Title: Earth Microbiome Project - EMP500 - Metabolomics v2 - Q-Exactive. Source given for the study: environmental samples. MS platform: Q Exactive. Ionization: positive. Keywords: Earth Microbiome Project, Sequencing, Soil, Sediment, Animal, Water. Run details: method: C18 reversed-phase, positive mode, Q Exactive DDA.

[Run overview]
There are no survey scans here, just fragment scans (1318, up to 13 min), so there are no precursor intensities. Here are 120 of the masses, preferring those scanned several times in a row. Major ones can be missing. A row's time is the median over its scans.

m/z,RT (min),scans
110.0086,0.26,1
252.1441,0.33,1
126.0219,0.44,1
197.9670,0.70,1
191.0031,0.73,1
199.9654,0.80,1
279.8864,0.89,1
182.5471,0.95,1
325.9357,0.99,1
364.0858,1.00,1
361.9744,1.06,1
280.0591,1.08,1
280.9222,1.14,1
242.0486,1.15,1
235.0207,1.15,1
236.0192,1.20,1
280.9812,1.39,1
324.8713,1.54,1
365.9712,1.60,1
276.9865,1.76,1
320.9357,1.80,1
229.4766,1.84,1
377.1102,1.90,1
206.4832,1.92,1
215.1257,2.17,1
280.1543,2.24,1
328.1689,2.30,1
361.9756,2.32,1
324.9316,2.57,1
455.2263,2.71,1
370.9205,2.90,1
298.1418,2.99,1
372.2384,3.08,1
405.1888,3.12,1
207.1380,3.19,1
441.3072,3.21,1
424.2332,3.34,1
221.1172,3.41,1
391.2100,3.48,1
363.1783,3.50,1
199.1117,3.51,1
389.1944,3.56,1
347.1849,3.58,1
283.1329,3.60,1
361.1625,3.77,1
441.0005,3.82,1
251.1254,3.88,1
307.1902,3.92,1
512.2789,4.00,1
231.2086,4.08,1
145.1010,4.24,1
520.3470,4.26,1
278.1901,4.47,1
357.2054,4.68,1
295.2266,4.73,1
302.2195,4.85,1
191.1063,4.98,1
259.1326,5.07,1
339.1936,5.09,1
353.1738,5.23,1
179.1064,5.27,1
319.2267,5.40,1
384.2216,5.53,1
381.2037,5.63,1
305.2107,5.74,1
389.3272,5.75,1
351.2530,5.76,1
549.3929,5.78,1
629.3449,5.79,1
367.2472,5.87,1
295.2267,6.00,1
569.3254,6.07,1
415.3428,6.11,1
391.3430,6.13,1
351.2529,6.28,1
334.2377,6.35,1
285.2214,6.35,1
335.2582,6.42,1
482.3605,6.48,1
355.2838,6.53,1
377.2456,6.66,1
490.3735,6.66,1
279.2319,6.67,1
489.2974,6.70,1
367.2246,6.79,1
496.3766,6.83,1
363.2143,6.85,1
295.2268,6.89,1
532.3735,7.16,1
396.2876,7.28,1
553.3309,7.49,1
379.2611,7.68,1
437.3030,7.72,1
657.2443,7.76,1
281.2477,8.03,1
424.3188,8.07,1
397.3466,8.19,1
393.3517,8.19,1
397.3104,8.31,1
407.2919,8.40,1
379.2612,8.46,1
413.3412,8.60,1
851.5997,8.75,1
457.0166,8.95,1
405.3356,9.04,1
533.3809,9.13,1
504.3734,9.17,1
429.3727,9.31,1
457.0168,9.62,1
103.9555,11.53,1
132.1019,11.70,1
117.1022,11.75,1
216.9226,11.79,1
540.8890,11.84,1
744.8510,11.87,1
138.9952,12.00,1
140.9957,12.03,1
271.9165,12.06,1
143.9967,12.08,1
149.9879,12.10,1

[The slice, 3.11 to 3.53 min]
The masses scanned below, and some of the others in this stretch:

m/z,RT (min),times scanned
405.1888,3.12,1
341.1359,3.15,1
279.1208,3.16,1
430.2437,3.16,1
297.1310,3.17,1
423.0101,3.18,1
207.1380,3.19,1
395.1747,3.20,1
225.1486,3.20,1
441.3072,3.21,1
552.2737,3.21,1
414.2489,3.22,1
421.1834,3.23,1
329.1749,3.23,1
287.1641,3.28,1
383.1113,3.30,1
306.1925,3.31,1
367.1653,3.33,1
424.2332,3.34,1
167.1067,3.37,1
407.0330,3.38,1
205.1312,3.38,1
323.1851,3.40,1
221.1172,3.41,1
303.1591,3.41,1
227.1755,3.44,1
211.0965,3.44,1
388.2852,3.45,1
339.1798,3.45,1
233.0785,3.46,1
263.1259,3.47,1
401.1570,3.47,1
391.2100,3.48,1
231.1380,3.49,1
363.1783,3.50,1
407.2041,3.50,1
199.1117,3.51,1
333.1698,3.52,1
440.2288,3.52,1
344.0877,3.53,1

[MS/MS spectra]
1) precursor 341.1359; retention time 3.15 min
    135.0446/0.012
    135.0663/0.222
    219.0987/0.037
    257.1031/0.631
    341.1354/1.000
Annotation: C16H17N6O3+; most likely C16H16N6O3 as [M+H]+. No structure assigned. Confidence 0.74.
Peaks:
  135.0663 C6H7N4+
  219.0987 C9H11N6O+
  257.1031 C13H13N4O2+ (C3H4N2O lost)
  341.1354 C16H17N6O3+ (precursor)
Structure candidates for C16H16N6O3 [M+H]+, most likely first:
  14% clathridimine, CN1C(=N)NC(=Nc2nc(Cc3ccc4c(c3)OCO4)cn2C)C1=O
  5% Cc1noc(CNc2ncc(Cc3ccc4c(c3)OCO4)c(N)n2)n1 (in silico)
  81% other

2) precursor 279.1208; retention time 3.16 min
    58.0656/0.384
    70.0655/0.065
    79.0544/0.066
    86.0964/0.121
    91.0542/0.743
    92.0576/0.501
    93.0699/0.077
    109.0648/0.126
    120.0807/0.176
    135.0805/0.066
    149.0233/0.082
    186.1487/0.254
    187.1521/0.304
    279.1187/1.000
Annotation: Fragments with one fitting formula: 135.0805 C9H11O+, 120.0807 C8H10N+, 109.0648 C7H9O+, 93.0699 C7H9+, 91.0542 C7H7+, 86.0964 C5H12N+, 79.0544 C6H7+, 70.0655 C4H8N+, 58.0656 C3H8N+. No formula scored well. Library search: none.

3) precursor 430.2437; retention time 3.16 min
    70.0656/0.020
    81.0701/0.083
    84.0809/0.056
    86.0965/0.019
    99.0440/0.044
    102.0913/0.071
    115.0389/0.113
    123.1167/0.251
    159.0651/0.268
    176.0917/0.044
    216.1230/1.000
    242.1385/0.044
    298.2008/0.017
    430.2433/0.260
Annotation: Likely COC(=O)CCC(=O)OCCN1C(C)(C)CC(OC(=O)CCC(=O)OC)CC1(C)C (C21H35NO8, [M+H]+). Confidence 0.77.
Peaks:
  81.0701 C6H9+
  84.0809 C5H10N+ tetrahydropyridinium (piperidine type)
  99.0440 C5H7O2+
  102.0913 C5H12NO+
  115.0389 C5H7O3+ from *C(=O)CCC(=O)OC
  123.1167 C9H15+
  159.0651 C7H11O4+ from *CCOC(=O)CCC(=O)OC
  176.0917 C7H14NO4+
  216.1230 C10H18NO4+
  242.1385 C12H20NO4+
  430.2433 C21H36NO8+ (precursor)
Structure candidates for C21H35NO8 [M+H]+, most likely first:
  77% COC(=O)CCC(=O)OCCN1C(C)(C)CC(OC(=O)CCC(=O)OC)CC1(C)C
  23% other

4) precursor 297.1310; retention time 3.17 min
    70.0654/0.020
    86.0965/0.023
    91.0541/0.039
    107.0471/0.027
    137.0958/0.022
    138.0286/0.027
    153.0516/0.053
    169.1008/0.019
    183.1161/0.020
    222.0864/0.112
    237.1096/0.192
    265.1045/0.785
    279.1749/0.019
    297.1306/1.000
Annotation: C13H22NaO6+; most likely C13H22O6 as [M+Na]+. No structure assigned. Confidence 0.82.
Peaks:
  91.0541 C7H7+
  153.0516 C6H10NaO3+
  237.1096 C11H18NaO4+ (C2H4O2 lost)
  265.1045 C12H18NaO5+ (CH4O lost)
  297.1306 C13H22NaO6+ (precursor)

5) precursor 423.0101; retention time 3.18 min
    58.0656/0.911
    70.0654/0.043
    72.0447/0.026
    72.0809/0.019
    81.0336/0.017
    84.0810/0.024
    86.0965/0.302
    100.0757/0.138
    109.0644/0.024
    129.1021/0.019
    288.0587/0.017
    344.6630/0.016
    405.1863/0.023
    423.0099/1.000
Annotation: Fragments with one fitting formula: 100.0757 C5H10NO+, 86.0965 C5H12N+, 58.0656 C3H8N+. Candidate ion formulas, none certain: C11H13N4O10P2+, score 0.44. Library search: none.

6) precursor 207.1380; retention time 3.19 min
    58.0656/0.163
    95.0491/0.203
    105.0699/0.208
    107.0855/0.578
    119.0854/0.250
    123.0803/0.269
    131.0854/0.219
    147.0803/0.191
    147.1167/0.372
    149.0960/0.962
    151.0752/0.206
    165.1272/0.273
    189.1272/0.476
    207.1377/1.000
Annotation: C13H19O2+; most likely C13H18O2 as [M+H]+. No structure assigned. Confidence 0.78.
Peaks:
  95.0491 C6H7O+
  105.0699 C8H9+
  107.0855 C8H11+
  119.0854 C9H11+ (C4H8O2 lost)
  123.0803 C8H11O+ (C5H8O lost)
  131.0854 C10H11+ (C3H8O2 lost)
  147.0803 C10H11O+ (C3H8O lost)
  147.1167 C11H15+ (C2H4O2 lost)
  149.0960 C10H13O+ (C3H6O lost)
  151.0752 C9H11O2+ (C4H8 lost)
  165.1272 C11H17O+ (C2H2O lost)
  189.1272 C13H17O+ (H2O lost)
  207.1377 C13H19O2+ (precursor)
Structure candidates for C13H18O2 [M+H]+, most likely first:
  7% 4-Oxo-b-ionone, CC(=O)C=CC1=C(C)C(=O)CCC1(C)C
  6% CC1=CCC2(O1)C(C)=CC(=O)CC2(C)C
  5% 3,5,5-trimethyl-4-[(E)-3-oxobut-1-enyl]cyclohex-3-en-1-one, CC(=O)C=CC1=C(C)CC(=O)CC1(C)C
  82% other

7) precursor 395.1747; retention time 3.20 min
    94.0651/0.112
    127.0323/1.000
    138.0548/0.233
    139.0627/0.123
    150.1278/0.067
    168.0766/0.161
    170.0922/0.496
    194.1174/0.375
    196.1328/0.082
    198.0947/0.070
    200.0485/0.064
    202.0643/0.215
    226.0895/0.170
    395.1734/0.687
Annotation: Fragments with one fitting formula: 170.0922 C7H12N3O2+, 168.0766 C7H10N3O2+, 150.1278 C10H16N+, 138.0548 C7H8NO2+, 94.0651 C6H8N+. Candidate ion formulas, none certain: C18H27N4O4S+, score 0.41. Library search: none.

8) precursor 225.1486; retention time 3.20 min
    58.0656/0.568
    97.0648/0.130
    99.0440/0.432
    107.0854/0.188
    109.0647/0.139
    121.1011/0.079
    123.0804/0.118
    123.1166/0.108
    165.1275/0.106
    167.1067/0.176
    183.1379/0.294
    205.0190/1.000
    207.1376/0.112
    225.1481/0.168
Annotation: C13H21O3+; most likely C13H20O3 as [M+H]+. No structure assigned. Confidence 0.94.
Peaks:
  97.0648 C6H9O+
  99.0440 C5H7O2+
  107.0854 C8H11+
  109.0647 C7H9O+
  121.1011 C9H13+
  123.0804 C8H11O+
  123.1166 C9H15+
  165.1275 C11H17O+ (C2H4O2 lost)
  167.1067 C10H15O2+ (C3H6O lost)
  183.1379 C11H19O2+ (C2H2O lost)
  207.1376 C13H19O2+ (H2O lost)
  225.1481 C13H21O3+ (precursor)

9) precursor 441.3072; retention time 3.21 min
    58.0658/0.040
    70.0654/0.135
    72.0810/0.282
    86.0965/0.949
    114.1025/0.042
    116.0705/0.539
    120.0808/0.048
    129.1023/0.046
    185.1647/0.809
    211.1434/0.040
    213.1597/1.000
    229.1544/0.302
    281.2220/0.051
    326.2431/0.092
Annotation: C22H41N4O5+; most likely C22H40N4O5 as [M+H]+. No structure assigned. Confidence 0.99.
Peaks:
  58.0658 C3H8N+
  70.0654 C4H8N+
  72.0810 C4H10N+
  86.0965 C5H12N+
  114.1025 C5H12N3+
  116.0705 C5H10NO2+
  120.0808 C8H10N+
  129.1023 C6H13N2O+
  185.1647 C10H21N2O+
  211.1434 C11H19N2O2+
  213.1597 C11H21N2O2+
  229.1544 C11H21N2O3+
  281.2220 C16H29N2O2+
  326.2431 C17H32N3O3+

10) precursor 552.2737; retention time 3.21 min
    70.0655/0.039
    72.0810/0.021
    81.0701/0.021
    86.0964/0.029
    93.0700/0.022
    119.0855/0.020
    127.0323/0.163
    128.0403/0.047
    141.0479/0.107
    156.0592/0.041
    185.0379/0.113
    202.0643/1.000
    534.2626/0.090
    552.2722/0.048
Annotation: Candidate ion formulas, none certain: C27H42N3O7S+, score 0.77. Top candidate: [M+H]+ of C27H41N3O7S. Under C27H42N3O7S+: fragments: 534.2626 C27H40N3O6S+, 156.0592 C6H10N3S+, 141.0479 C6H9N2S+, 127.0323 C5H7N2S+. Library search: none.

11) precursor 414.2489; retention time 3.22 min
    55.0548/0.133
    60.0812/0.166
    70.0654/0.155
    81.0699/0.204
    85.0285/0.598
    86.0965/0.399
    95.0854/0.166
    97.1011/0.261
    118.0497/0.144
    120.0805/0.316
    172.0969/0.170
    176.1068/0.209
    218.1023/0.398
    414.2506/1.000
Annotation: Candidate ion formulas, none certain: C21H36NO7+, score 0.65. Under C21H36NO7+: fragments: 218.1023 C9H16NO5+, 176.1068 C11H14NO+, 172.0969 C8H14NO3+, 97.1011 C7H13+, 95.0854 C7H11+, 85.0285 C4H5O2+, 81.0699 C6H9+, 55.0548 C4H7+. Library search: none.

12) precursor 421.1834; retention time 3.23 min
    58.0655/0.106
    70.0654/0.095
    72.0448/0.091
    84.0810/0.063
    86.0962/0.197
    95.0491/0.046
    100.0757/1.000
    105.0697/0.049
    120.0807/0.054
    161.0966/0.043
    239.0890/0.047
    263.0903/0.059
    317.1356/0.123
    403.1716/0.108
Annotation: Losses from the precursor: H2O to 403.1716. Fragments with one fitting formula: 120.0807 C8H10N+, 100.0757 C5H10NO+, 86.0962 C5H12N+, 84.0810 C5H10N+, 72.0448 C3H6NO+, 70.0654 C4H8N+, 58.0655 C3H8N+. No formula scored well. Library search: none.

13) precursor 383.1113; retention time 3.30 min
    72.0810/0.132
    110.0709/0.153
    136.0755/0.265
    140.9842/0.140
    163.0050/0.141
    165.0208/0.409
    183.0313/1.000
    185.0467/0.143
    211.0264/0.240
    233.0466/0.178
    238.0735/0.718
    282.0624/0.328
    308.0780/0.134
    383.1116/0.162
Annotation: Fragments with one fitting formula: 136.0755 C8H10NO+, 110.0709 C5H8N3+, 72.0810 C4H10N+. Candidate ion formulas, none certain: C15H20N4O6P+, score 0.15. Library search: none.

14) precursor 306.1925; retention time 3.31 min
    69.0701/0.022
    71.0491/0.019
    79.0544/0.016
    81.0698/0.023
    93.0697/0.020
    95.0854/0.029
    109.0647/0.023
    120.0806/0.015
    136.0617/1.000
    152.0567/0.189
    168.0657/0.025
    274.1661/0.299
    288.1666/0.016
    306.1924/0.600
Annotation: Losses from the precursor: CH4O to 274.1661. Fragments with one fitting formula: 136.0617 C5H6N5+. Candidate ion formulas, none certain: C15H24N5O2+, score 0.36. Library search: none.

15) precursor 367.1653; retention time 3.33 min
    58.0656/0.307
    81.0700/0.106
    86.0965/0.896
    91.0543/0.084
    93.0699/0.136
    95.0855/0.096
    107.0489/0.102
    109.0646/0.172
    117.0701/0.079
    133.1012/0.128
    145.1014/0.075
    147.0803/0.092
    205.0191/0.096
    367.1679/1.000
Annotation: Candidate ion formulas, none certain: C21H23N2O4+, score 0.77. Top candidate: [M+H]+ of C21H22N2O4. Under C21H23N2O4+: assigned product ions: 147.0803 C10H11O+, 145.1014 C11H13+, 133.1012 C10H13+, 117.0701 C9H9+, 109.0646 C7H9O+, 107.0489 C7H7O+, 95.0855 C7H11+, 93.0699 C7H9+, 91.0543 C7H7+, 86.0965 C5H12N+, 81.0700 C6H9+, 58.0656 C3H8N+. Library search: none.

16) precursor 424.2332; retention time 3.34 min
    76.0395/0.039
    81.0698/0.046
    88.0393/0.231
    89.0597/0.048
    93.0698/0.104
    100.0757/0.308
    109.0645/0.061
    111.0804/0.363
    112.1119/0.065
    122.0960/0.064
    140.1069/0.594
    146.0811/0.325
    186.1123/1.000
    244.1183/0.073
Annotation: Candidate ion formulas, none certain: C22H34NO7+, score 0.88. Under C22H34NO7+: peaks explained: 244.1183 C11H18NO5+, 186.1123 C9H16NO3+, 111.0804 C7H11O+, 109.0645 C7H9O+, 93.0698 C7H9+, 89.0597 C4H9O2+, 81.0698 C6H9+. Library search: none.

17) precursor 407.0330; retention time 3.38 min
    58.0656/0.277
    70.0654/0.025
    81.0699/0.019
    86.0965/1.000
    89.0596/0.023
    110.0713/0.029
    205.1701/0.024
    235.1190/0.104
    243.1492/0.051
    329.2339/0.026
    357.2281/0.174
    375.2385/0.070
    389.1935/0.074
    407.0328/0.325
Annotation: C15H25Br2N2O+; most likely C15H24Br2N2O as [M+H]+. No structure assigned. Confidence 0.76.
Peaks:
  58.0656 C3H8N+
  86.0965 C5H12N+
  407.0328 C15H25Br2N2O+ (precursor)
Structure candidates for C15H24Br2N2O [M+H]+, most likely first:
  46% Aplysamine-1, CN(C)CCCOc1c(Br)cc(CCN(C)C)cc1Br
  54% other

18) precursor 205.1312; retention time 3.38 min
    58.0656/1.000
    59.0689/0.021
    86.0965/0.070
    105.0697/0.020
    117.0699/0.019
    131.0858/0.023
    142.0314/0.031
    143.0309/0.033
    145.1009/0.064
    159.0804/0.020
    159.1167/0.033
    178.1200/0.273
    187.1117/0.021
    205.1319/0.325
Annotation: Ion formula probably C10H18N2NaO+. This scan alone may not settle the call. Confidence 0.81.
Peaks:
  58.0656 C3H8N+
  86.0965 C5H12N+
  178.1200 C9H17NNaO+ (HCN lost)
  205.1319 C10H18N2NaO+ (precursor)

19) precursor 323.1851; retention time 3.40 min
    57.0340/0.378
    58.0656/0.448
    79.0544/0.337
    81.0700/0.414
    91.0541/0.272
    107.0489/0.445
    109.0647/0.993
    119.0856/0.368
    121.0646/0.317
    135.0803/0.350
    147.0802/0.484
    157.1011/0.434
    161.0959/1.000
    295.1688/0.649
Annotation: Fragments with one fitting formula: 157.1011 C12H13+, 135.0803 C9H11O+, 121.0646 C8H9O+, 119.0856 C9H11+, 109.0647 C7H9O+, 107.0489 C7H7O+, 91.0541 C7H7+, 81.0700 C6H9+, 79.0544 C6H7+, 58.0656 C3H8N+, 57.0340 C3H5O+. No formula scored well. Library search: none.

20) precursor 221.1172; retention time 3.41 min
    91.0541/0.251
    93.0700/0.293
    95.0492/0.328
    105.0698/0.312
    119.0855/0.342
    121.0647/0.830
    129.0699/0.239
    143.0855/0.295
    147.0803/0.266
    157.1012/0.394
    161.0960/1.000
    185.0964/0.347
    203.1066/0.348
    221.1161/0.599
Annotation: Composition C13H17O3+; not identified further. Confidence 1.00.
Peaks:
  91.0541 C7H7+
  93.0700 C7H9+
  95.0492 C6H7O+
  105.0698 C8H9+
  119.0855 C9H11+
  121.0647 C8H9O+
  129.0699 C10H9+ (C3H8O3 lost)
  143.0855 C11H11+ (C2H6O3 lost)
  147.0803 C10H11O+ (C3H6O2 lost)
  157.1012 C12H13+ (CH2O2 + H2O lost)
  161.0960 C11H13O+ (C2H4O2 lost)
  185.0964 C13H13O+ (2 H2O lost)
  203.1066 C13H15O2+ (H2O lost)
  221.1161 C13H17O3+ (precursor)

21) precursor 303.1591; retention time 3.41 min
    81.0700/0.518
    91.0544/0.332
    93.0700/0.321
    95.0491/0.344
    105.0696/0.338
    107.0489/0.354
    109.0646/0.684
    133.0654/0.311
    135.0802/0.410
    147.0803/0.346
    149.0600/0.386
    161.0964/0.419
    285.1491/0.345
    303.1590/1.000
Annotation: Composition C18H23O4+; not identified further. Confidence 1.00.
Peaks:
  81.0700 C6H9+
  91.0544 C7H7+
  93.0700 C7H9+
  95.0491 C6H7O+
  105.0696 C8H9+
  107.0489 C7H7O+
  109.0646 C7H9O+
  133.0654 C9H9O+
  135.0802 C9H11O+
  147.0803 C10H11O+
  149.0600 C9H9O2+
  161.0964 C11H13O+
  285.1491 C18H21O3+ (H2O lost)
  303.1590 C18H23O4+ (precursor)

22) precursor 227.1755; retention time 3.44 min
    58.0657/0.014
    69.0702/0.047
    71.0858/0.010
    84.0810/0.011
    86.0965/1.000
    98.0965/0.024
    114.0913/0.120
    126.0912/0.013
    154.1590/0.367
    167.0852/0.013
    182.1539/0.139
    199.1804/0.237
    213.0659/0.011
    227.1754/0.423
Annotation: Tentatively Cyclo(L-leucyl-leucyl), CC(C)CC1NC(=O)C(CC(C)C)NC1=O or a related isomer (C12H22N2O2, [M+H]+). Confidence 0.51.
Peaks:
  69.0702 C5H9+
  86.0965 C5H12N+
  114.0913 C6H12NO+
  154.1590 C10H20N+ (C2H3NO2 lost)
  182.1539 C11H20NO+ (CH3NO lost)
  199.1804 C11H23N2O+ (CO lost)
  227.1754 C12H23N2O2+ (precursor)

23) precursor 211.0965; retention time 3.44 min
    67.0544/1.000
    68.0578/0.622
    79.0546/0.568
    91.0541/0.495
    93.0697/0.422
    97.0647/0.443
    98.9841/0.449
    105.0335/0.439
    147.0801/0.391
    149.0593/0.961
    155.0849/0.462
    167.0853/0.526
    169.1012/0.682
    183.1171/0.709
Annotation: Losses from the precursor: CH2O2 + H2O to 147.0801, C5H8O4 to 79.0546. Fragments with one fitting formula: 97.0647 C6H9O+, 93.0697 C7H9+, 91.0541 C7H7+, 79.0546 C6H7+, 67.0544 C5H7+. No formula scored well. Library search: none.

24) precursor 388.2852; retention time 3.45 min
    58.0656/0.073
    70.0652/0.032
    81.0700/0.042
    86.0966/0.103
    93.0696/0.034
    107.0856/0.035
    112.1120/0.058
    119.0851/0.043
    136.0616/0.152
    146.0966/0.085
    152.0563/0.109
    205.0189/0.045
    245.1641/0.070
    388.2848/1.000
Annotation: Ion formula probably C24H38NO3+. This spectrum alone may not be enough to confirm it. Confidence 0.52.
Peaks:
  58.0656 C3H8N+
  70.0652 C4H8N+
  81.0700 C6H9+
  86.0966 C5H12N+
  93.0696 C7H9+
  107.0856 C8H11+
  112.1120 C7H14N+
  119.0851 C9H11+
  146.0966 C10H12N+
  388.2848 C24H38NO3+ (precursor)

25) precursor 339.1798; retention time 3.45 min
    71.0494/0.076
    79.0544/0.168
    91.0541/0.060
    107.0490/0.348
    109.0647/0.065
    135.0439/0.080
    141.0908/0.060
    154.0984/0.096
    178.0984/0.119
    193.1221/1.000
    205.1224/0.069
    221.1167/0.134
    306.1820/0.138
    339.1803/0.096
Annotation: Composition C18H27O6+; not identified further. Confidence 0.95.
Peaks:
  71.0494 C4H7O+
  79.0544 C6H7+
  91.0541 C7H7+
  107.0490 C7H7O+
  109.0647 C7H9O+
  135.0439 C8H7O2+
  141.0908 C8H13O2+
  178.0984 C11H14O2+•
  193.1221 C12H17O2+
  205.1224 C13H17O2+
  221.1167 C13H17O3+
  339.1803 C18H27O6+ (precursor)

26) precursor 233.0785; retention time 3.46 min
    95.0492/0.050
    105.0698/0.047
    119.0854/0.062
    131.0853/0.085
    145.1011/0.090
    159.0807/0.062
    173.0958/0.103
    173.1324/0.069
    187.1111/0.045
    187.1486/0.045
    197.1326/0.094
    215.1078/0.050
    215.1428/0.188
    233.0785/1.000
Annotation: C11H14NaO4+; most likely C11H14O4 as [M+Na]+. No structure assigned. This scan alone may not settle the call. Confidence 0.70.
Peaks:
  95.0492 C6H7O+
  105.0698 C8H9+
  119.0854 C9H11+
  131.0853 C10H11+
  159.0807 C11H11O+
  233.0785 C11H14NaO4+ (precursor)

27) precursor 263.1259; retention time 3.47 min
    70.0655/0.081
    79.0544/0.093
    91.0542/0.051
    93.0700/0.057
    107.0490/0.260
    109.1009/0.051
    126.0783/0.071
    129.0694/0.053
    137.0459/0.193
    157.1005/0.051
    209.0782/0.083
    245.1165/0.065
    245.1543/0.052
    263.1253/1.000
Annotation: Fragments with one fitting formula: 137.0459 C5H5N4O+, 129.0694 C10H9+, 109.1009 C8H13+, 107.0490 C7H7O+, 93.0700 C7H9+, 91.0542 C7H7+, 79.0544 C6H7+, 70.0655 C4H8N+. Candidate ion formulas, none certain: C11H15N6O2+, score 0.47. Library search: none.

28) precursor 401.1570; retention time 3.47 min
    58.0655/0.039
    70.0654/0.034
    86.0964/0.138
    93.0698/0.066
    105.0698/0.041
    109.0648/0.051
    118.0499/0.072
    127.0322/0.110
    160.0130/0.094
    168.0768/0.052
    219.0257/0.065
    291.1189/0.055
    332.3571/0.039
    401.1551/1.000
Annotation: Fragments with one fitting formula: 168.0768 C7H10N3O2+, 118.0499 C4H8NO3+, 109.0648 C7H9O+, 105.0698 C8H9+, 93.0698 C7H9+, 86.0964 C5H12N+, 70.0654 C4H8N+, 58.0655 C3H8N+. No formula scored well. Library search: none.

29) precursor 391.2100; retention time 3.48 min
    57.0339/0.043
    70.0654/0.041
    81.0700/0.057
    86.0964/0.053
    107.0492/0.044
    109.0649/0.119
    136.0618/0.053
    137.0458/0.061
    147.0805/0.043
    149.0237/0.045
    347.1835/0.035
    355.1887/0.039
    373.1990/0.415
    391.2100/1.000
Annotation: Losses from the precursor: H2O to 373.1990. Fragments with one fitting formula: 137.0458 C5H5N4O+, 136.0618 C5H6N5+, 109.0649 C7H9O+, 107.0492 C7H7O+, 86.0964 C5H12N+, 81.0700 C6H9+, 70.0654 C4H8N+, 57.0339 C3H5O+. Candidate ion formulas, none certain: C18H27N6O4+, score 0.36. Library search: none.

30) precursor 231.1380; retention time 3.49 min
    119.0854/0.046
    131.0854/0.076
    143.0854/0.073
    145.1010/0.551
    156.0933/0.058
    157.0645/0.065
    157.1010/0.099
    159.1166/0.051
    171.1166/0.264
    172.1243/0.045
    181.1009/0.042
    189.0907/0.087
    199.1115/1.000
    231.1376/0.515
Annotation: Composition C15H19O2+; not identified further. Confidence 1.00.
Peaks:
  119.0854 C9H11+
  131.0854 C10H11+
  143.0854 C11H11+ (C4H8O2 lost)
  145.1010 C11H13+ (C4H6O2 lost)
  157.0645 C11H9O+ (C4H10O lost)
  157.1010 C12H13+ (C3H6O2 lost)
  159.1166 C12H15+ (C3H4O2 lost)
  171.1166 C13H15+ (C2H4O2 lost)
  181.1009 C14H13+
  189.0907 C12H13O2+ (C3H6 lost)
  199.1115 C14H15O+ (CH4O lost)
  231.1376 C15H19O2+ (precursor)

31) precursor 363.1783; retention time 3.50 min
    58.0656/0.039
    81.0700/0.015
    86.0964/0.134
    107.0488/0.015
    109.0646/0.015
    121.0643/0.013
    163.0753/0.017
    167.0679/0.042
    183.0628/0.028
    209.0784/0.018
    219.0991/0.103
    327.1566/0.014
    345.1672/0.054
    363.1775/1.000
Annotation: Losses from the precursor: H2O to 345.1672, 2 H2O to 327.1566. Fragments with one fitting formula: 109.0646 C7H9O+, 107.0488 C7H7O+, 86.0964 C5H12N+, 81.0700 C6H9+, 58.0656 C3H8N+. No formula scored well. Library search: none.

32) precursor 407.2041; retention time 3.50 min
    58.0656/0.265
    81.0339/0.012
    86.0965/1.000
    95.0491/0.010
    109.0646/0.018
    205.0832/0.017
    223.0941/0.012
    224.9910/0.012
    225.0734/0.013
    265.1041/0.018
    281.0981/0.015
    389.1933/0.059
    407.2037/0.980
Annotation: Fragments with one fitting formula: 86.0965 C5H12N+, 58.0656 C3H8N+. No formula scored well. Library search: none.

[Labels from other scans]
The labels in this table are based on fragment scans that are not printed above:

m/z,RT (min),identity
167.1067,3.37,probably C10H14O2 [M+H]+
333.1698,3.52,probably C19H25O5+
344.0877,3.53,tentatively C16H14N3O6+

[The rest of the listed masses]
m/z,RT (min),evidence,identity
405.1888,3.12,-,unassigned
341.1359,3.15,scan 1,probably C16H16N6O3 [M+H]+
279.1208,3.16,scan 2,unassigned
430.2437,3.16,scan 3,"likely COC(=O)CCC(=O)OCCN1C(C)(C)CC(OC(=O)CCC(=O)OC)CC1(C)C, C21H35NO8 [M+H]+, usually a lab contaminant"
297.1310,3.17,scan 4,probably C13H22O6 [M+Na]+
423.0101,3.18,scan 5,unassigned
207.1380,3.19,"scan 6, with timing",probably [M+H-H2O]+ of the molecule that gives 225.1486 (C13H20O3)
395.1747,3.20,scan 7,unassigned
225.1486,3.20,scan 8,probably C13H20O3 [M+H]+
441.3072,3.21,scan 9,probably C22H40N4O5 [M+H]+
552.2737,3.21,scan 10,unassigned
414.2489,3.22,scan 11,unassigned
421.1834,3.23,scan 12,unassigned
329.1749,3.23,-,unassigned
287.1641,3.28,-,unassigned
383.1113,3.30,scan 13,unassigned
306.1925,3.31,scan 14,unassigned
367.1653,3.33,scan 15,unassigned
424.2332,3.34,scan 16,unassigned
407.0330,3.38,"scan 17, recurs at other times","probably C15H24Br2N2O [M+H]+ (perhaps background, or a peak's tail)"
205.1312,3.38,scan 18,tentatively C10H18N2NaO+
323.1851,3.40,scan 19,unassigned
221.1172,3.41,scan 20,C13H17O3+
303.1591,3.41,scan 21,C18H23O4+
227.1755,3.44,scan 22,"tentatively Cyclo(L-leucyl-leucyl) or an isomer, C12H22N2O2 [M+H]+"
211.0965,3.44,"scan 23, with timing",probably [M+H]+ of the molecule that gives 233.0785 (C11H14O4)
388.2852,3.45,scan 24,tentatively C24H38NO3+
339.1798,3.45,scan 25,C18H27O6+
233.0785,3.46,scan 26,probably C11H14O4 [M+Na]+
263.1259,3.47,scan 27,unassigned
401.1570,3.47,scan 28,unassigned
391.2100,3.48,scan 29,unassigned
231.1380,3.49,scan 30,C15H19O2+
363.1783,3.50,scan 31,unassigned
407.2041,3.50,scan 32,unassigned
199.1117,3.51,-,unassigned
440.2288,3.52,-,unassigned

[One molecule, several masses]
- At 3.20 min, 2 masses probably come from one molecule, C13H20O3: 225.1486 [M+H]+ and 207.1380 [M+H-H2O]+.
- At 3.46 min, 2 masses probably come from one molecule, C11H14O4: 233.0785 [M+Na]+ and 211.0965 [M+H]+.